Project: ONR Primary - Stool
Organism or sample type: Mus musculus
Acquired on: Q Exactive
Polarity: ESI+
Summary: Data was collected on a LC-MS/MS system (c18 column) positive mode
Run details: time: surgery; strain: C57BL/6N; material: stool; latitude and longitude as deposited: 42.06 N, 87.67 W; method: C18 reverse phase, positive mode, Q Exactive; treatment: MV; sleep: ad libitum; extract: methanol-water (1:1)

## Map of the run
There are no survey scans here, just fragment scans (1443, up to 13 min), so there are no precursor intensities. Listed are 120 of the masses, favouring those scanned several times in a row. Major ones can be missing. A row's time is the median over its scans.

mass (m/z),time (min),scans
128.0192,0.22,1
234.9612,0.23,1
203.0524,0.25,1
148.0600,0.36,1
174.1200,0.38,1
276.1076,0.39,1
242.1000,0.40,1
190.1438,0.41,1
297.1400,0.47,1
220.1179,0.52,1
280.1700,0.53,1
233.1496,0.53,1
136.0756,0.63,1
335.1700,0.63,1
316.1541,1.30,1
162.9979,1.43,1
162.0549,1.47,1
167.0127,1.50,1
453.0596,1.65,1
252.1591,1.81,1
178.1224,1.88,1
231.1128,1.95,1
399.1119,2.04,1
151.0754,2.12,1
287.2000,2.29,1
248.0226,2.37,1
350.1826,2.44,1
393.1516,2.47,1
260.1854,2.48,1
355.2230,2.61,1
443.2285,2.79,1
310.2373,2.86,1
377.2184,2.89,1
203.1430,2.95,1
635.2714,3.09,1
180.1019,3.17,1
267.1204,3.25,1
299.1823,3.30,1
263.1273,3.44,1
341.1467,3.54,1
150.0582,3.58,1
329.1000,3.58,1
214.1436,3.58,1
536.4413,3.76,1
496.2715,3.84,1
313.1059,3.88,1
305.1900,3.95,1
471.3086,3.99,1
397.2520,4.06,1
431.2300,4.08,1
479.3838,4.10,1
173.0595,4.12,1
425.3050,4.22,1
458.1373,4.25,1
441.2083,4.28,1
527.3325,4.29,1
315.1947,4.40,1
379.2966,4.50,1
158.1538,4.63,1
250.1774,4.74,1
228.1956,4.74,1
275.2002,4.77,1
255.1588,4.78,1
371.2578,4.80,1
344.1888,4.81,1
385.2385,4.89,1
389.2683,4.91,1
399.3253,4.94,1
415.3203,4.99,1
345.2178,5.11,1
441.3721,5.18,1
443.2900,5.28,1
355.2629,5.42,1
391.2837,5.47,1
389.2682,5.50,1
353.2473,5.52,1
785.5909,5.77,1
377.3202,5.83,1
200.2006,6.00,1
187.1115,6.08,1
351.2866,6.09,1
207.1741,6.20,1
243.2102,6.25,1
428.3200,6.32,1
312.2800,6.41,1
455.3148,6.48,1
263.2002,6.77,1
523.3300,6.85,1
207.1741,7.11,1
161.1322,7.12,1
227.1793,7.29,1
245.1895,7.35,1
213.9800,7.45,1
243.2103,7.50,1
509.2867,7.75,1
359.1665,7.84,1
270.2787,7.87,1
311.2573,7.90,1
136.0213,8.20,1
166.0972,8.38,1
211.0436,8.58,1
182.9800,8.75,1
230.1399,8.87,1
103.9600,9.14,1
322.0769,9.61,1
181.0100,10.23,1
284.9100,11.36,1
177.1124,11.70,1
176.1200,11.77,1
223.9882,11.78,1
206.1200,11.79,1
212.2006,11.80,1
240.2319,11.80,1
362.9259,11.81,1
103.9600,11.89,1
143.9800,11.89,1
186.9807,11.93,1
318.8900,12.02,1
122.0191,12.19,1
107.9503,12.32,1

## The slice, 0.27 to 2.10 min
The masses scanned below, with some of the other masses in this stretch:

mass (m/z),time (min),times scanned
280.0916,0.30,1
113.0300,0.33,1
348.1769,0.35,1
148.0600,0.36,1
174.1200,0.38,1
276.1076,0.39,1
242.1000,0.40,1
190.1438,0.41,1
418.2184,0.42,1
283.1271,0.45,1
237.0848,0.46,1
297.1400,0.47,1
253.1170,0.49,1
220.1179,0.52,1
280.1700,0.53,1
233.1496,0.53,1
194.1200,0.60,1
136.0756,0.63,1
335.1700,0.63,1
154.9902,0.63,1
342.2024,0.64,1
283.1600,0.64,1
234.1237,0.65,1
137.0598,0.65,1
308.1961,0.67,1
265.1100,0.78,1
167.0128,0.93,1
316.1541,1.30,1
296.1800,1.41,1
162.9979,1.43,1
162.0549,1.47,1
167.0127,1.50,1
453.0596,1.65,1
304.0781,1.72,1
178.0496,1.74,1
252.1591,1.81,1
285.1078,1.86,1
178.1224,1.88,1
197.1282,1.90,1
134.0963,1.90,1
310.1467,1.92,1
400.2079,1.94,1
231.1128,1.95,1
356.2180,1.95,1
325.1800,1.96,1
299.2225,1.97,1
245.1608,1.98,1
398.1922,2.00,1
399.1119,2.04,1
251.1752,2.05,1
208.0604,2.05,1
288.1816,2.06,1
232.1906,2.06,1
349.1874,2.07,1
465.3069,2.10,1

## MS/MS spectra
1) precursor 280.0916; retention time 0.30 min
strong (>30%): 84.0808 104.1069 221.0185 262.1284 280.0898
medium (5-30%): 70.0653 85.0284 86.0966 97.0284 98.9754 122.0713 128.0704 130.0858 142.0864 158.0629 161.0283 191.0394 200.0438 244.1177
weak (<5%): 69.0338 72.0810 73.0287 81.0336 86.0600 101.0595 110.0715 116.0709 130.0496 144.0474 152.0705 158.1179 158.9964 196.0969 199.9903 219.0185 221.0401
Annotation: Tentatively Glycero-3-phosphocholine, C[N+](C)(C)CCOP(=O)([O-])OCC(O)CO or a related isomer (C8H20NO6P, [M+Na]+). Estimated probability 0.64.
Peak formulas, by exact mass: m/z 70.0653 C4H8N+; m/z 81.0336 C5H5O+; m/z 84.0808 C5H10N+; m/z 85.0284 C4H5O2+; m/z 86.0600 C4H8NO+; m/z 86.0966 C5H12N+; m/z 97.0284 C5H5O2+; m/z 104.1069 C5H14NO+; m/z 128.0704 C6H10NO2+; m/z 130.0858 C6H12NO2+; m/z 142.0864 C7H12NO2+; m/z 221.0185 C5H11NaO6P+; m/z 280.0898 C8H20NNaO6P+ precursor
Candidates for C8H20NO6P [M+Na]+, with the chance of each: Glycero-3-phosphocholine, C[N+](C)(C)CCOP(=O)([O-])OCC(O)CO, p=16%; other, p=84%

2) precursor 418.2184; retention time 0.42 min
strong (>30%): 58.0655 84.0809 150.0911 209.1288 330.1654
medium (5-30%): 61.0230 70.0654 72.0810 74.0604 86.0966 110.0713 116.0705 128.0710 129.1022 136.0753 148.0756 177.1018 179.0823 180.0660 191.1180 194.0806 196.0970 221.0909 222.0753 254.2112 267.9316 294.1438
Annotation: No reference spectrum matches. Formula candidates: C18H32N3O8+, score 0.30. Low-mass fragments fit 150.0911 C9H12NO+, 129.1022 C6H13N2O+, 128.0710 C6H10NO2+, 116.0705 C5H10NO2+, 110.0713 C5H8N3+, 86.0966 C5H12N+, 84.0809 C5H10N+, 74.0604 C3H8NO+, 72.0810 C4H10N+, 70.0654 C4H8N+, 58.0655 C3H8N+.

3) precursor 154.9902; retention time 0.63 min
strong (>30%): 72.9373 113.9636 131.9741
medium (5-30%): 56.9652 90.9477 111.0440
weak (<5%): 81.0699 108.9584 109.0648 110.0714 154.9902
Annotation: Reads as inorganic or metal-containing ion. Estimated probability 0.80.

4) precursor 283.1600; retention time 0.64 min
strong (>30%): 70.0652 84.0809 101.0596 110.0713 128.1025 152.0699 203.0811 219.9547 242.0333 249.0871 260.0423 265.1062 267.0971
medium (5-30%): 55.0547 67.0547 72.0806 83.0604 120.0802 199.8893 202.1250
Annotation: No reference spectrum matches. No confident formula. Low-mass fragments fit 120.0802 C8H10N+, 110.0713 C5H8N3+, 84.0809 C5H10N+, 83.0604 C4H7N2+, 72.0806 C4H10N+, 70.0652 C4H8N+, 67.0547 C5H7+, 55.0547 C4H7+.

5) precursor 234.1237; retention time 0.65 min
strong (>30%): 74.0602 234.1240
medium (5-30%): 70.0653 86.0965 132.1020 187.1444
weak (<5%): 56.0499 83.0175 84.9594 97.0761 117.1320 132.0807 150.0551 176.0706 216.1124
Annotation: Tentative composition C12H16N3O2+. The call may need more than this one scan. Estimated probability 0.71.
Peak formulas, by exact mass: m/z 56.0499 C3H6N+; m/z 70.0653 C4H8N+; m/z 74.0602 C3H8NO+; m/z 86.0965 C5H12N+; m/z 97.0761 C5H9N2+; m/z 132.0807 C9H10N+; m/z 150.0551 C8H8NO2+; m/z 176.0706 C10H10NO2+; m/z 216.1124 C12H14N3O+; m/z 234.1240 C12H16N3O2+ precursor

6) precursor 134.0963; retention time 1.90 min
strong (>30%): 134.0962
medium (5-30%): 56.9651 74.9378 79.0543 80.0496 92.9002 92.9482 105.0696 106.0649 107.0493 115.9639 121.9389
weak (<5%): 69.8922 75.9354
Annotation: The ion is C9H12N+. May be an in-source fragment.

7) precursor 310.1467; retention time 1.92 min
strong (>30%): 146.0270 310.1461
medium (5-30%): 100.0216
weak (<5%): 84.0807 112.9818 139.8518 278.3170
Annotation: Tentative composition C16H24NO3S+. A better scan would help confirm this. Estimated probability 0.80.
Peak formulas, by exact mass: m/z 84.0807 C5H10N+; m/z 100.0216 C4H6NS+; m/z 146.0270 C5H8NO2S+; m/z 310.1461 C16H24NO3S+ precursor
Candidates for C16H23NO3S [M+H]+, with the chance of each: CCC(C)(C)c1ccc(OCC2NC(C(=O)O)CS2)cc1, p=25%; Cc1ccc(C(C)(C)C)c(OCC2NC(C(=O)O)CS2)c1, p=4%; other, p=71%

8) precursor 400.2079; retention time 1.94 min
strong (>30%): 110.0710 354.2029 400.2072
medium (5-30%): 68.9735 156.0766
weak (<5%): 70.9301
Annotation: C18H30N3O7+; most likely C18H29N3O7 as [M+H]+. No structure assigned. A better scan would help confirm this. Estimated probability 0.72.
Peak formulas, by exact mass: m/z 110.0710 C5H8N3+; m/z 156.0766 C6H10N3O2+; m/z 354.2029 C17H28N3O5+; m/z 400.2072 C18H30N3O7+ precursor
Candidates for C18H29N3O7 [M+H]+, with the chance of each: O=C(CCCCCCCC(=O)OCC(O)CO)NC(Cc1cnc[nH]1)C(=O)O (in silico), p=9%; CCC(CO)(CO)COC(=O)CCCCC(=O)NC(Cc1cnc[nH]1)C(=O)O (in silico), p=3%; other, p=88%

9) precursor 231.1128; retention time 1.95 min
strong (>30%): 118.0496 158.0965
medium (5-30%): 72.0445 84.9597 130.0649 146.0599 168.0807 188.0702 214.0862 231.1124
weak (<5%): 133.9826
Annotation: Likely Tetrahydroharman-3-carboxylic acid, CC1NC(C(=O)O)Cc2c1[nH]c1ccccc21 (C13H14N2O2, [M+H]+). Estimated probability 0.86.
Peak formulas, by exact mass: m/z 72.0445 C3H6NO+; m/z 130.0649 C9H8N+ indolylmethyl (quinolinium); m/z 146.0599 C9H8NO+; m/z 158.0965 C11H12N+; m/z 168.0807 C12H10N+; m/z 188.0702 C11H10NO2+; m/z 214.0862 C13H12NO2+; m/z 231.1124 C13H15N2O2+ precursor
Candidates for C13H14N2O2 [M+H]+, with the chance of each: Tetrahydroharman-3-carboxylic acid, CC1NC(C(=O)O)Cc2c1[nH]c1ccccc21, p=86%; other, p=14%

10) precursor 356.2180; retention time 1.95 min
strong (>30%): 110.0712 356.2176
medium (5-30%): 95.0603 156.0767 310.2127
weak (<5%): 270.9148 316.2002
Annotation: Tentative composition C17H30N3O5+. A better scan would help confirm this. Estimated probability 0.89.
Peak formulas, by exact mass: m/z 95.0603 C5H7N2+; m/z 110.0712 C5H8N3+; m/z 156.0767 C6H10N3O2+; m/z 310.2127 C16H28N3O3+; m/z 356.2176 C17H30N3O5+ precursor

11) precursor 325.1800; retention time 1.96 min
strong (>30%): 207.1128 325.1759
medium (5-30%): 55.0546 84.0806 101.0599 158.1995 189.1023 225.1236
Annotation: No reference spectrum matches. No confident formula. Low-mass fragments fit 101.0599 C5H9O2+, 84.0806 C5H10N+, 55.0546 C4H7+.

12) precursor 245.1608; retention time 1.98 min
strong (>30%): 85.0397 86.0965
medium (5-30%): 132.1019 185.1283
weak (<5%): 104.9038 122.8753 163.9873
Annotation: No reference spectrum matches. Formula candidates: C10H21N4O3+, score 0.55. If right, neutral C10H20N4O3, [M+H]+. If C10H21N4O3+: peaks explained: 185.1283 C9H17N2O2+, 132.1019 C6H14NO2+, 86.0965 C5H12N+, 85.0397 C3H5N2O+.

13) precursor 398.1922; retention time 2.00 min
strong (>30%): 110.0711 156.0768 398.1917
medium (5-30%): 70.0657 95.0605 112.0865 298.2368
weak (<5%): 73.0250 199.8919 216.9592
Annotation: C18H28N3O7+; most likely C18H27N3O7 as [M+H]+. No structure assigned. A better scan would help confirm this. Estimated probability 0.86.
Peak formulas, by exact mass: m/z 70.0657 C4H8N+; m/z 95.0605 C5H7N2+; m/z 110.0711 C5H8N3+; m/z 112.0865 C5H10N3+; m/z 156.0768 C6H10N3O2+; m/z 398.1917 C18H28N3O7+ precursor

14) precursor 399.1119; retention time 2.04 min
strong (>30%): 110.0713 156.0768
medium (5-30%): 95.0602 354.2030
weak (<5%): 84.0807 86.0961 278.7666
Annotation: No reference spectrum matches. Formula candidates: C19H19N4O4S+, score 0.62. If right, neutral C19H18N4O4S, [M+H]+. If C19H19N4O4S+: peaks explained: 156.0768 C6H10N3O2+, 110.0713 C5H8N3+, 95.0602 C5H7N2+, 86.0961 C5H12N+.

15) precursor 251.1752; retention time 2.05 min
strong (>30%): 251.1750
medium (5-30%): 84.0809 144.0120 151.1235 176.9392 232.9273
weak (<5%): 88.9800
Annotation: Tentative composition C14H23N2O2+. A better scan would help confirm this.

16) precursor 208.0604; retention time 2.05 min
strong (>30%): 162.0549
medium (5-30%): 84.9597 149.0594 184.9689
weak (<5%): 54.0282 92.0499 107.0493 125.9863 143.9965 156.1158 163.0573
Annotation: C10H10NO4+; most likely C10H9NO4 as [M+H]+. No structure assigned. Estimated probability 0.90.
Peak formulas, by exact mass: m/z 149.0594 C9H9O2+; m/z 162.0549 C9H8NO2+

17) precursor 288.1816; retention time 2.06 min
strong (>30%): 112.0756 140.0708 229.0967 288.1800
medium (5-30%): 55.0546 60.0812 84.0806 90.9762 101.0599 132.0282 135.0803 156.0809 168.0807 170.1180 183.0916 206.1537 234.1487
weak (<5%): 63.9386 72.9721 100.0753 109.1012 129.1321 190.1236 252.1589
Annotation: Tentative composition C14H26NO5+. A better scan would help confirm this. Estimated probability 0.79.
Peak formulas, by exact mass: m/z 55.0546 C4H7+; m/z 60.0812 C3H10N+; m/z 84.0806 C5H10N+; m/z 100.0753 C5H10NO+; m/z 101.0599 C5H9O2+; m/z 109.1012 C8H13+; m/z 112.0756 C6H10NO+; m/z 132.0282 C4H6NO4+; m/z 135.0803 C9H11O+; m/z 140.0708 C7H10NO2+; m/z 156.0809 C11H10N+; m/z 170.1180 C9H16NO2+; m/z 206.1537 C13H20NO+; m/z 234.1487 C14H20NO2+; m/z 252.1589 C14H22NO3+; m/z 288.1800 C14H26NO5+ precursor

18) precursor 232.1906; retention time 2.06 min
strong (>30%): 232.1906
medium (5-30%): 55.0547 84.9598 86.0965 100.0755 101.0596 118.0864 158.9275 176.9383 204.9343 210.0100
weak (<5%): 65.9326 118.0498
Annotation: Tentative composition C12H26NO3+. Estimated probability 0.58.
Peak formulas, by exact mass: m/z 55.0547 C4H7+; m/z 86.0965 C5H12N+; m/z 100.0755 C5H10NO+; m/z 101.0596 C5H9O2+; m/z 118.0498 C4H8NO3+; m/z 118.0864 C5H12NO2+; m/z 232.1906 C12H26NO3+ precursor

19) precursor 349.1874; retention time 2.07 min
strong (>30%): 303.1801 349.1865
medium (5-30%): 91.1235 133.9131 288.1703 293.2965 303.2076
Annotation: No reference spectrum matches. Formula candidates: C17H25N4O4+, score 0.13.

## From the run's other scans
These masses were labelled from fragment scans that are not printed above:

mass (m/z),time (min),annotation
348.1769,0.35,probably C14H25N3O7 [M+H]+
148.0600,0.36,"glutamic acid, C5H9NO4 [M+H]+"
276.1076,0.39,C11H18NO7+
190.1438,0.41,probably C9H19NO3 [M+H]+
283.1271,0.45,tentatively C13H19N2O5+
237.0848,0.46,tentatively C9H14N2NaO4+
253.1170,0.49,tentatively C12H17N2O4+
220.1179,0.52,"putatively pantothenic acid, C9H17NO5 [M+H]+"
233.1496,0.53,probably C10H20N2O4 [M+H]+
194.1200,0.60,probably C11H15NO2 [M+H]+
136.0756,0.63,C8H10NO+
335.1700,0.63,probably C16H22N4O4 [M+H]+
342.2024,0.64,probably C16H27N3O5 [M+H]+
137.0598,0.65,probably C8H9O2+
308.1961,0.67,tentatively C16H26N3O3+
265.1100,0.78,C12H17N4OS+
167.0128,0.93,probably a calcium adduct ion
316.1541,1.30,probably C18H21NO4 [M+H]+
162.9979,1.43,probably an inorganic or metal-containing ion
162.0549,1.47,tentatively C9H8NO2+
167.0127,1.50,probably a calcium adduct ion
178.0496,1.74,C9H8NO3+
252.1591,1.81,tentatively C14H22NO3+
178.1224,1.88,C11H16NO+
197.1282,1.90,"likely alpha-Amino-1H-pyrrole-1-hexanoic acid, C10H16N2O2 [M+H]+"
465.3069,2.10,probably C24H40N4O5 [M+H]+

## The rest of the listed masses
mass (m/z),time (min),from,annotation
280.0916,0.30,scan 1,"tentatively Glycero-3-phosphocholine or an isomer, C8H20NO6P [M+Na]+"
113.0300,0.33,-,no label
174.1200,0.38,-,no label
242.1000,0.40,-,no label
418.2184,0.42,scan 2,no label
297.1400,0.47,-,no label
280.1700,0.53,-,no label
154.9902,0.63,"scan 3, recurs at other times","probably an inorganic or metal-containing ion (perhaps background, or a peak's tail)"
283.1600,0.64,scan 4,no label
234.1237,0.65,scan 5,tentatively C12H16N3O2+
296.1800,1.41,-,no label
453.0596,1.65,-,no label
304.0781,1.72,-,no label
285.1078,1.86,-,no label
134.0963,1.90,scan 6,probably C9H12N+
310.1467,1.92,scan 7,tentatively C16H24NO3S+
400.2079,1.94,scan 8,probably C18H29N3O7 [M+H]+
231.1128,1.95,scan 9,"likely Tetrahydroharman-3-carboxylic acid, C13H14N2O2 [M+H]+"
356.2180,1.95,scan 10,tentatively C17H30N3O5+
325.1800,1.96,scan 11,no label
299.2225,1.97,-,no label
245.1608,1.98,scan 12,no label
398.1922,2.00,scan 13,probably C18H27N3O7 [M+H]+
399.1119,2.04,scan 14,no label
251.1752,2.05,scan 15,tentatively C14H23N2O2+
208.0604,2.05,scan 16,probably C10H9NO4 [M+H]+
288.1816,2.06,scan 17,tentatively C14H26NO5+
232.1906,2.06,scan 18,tentatively C12H26NO3+
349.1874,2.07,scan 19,no label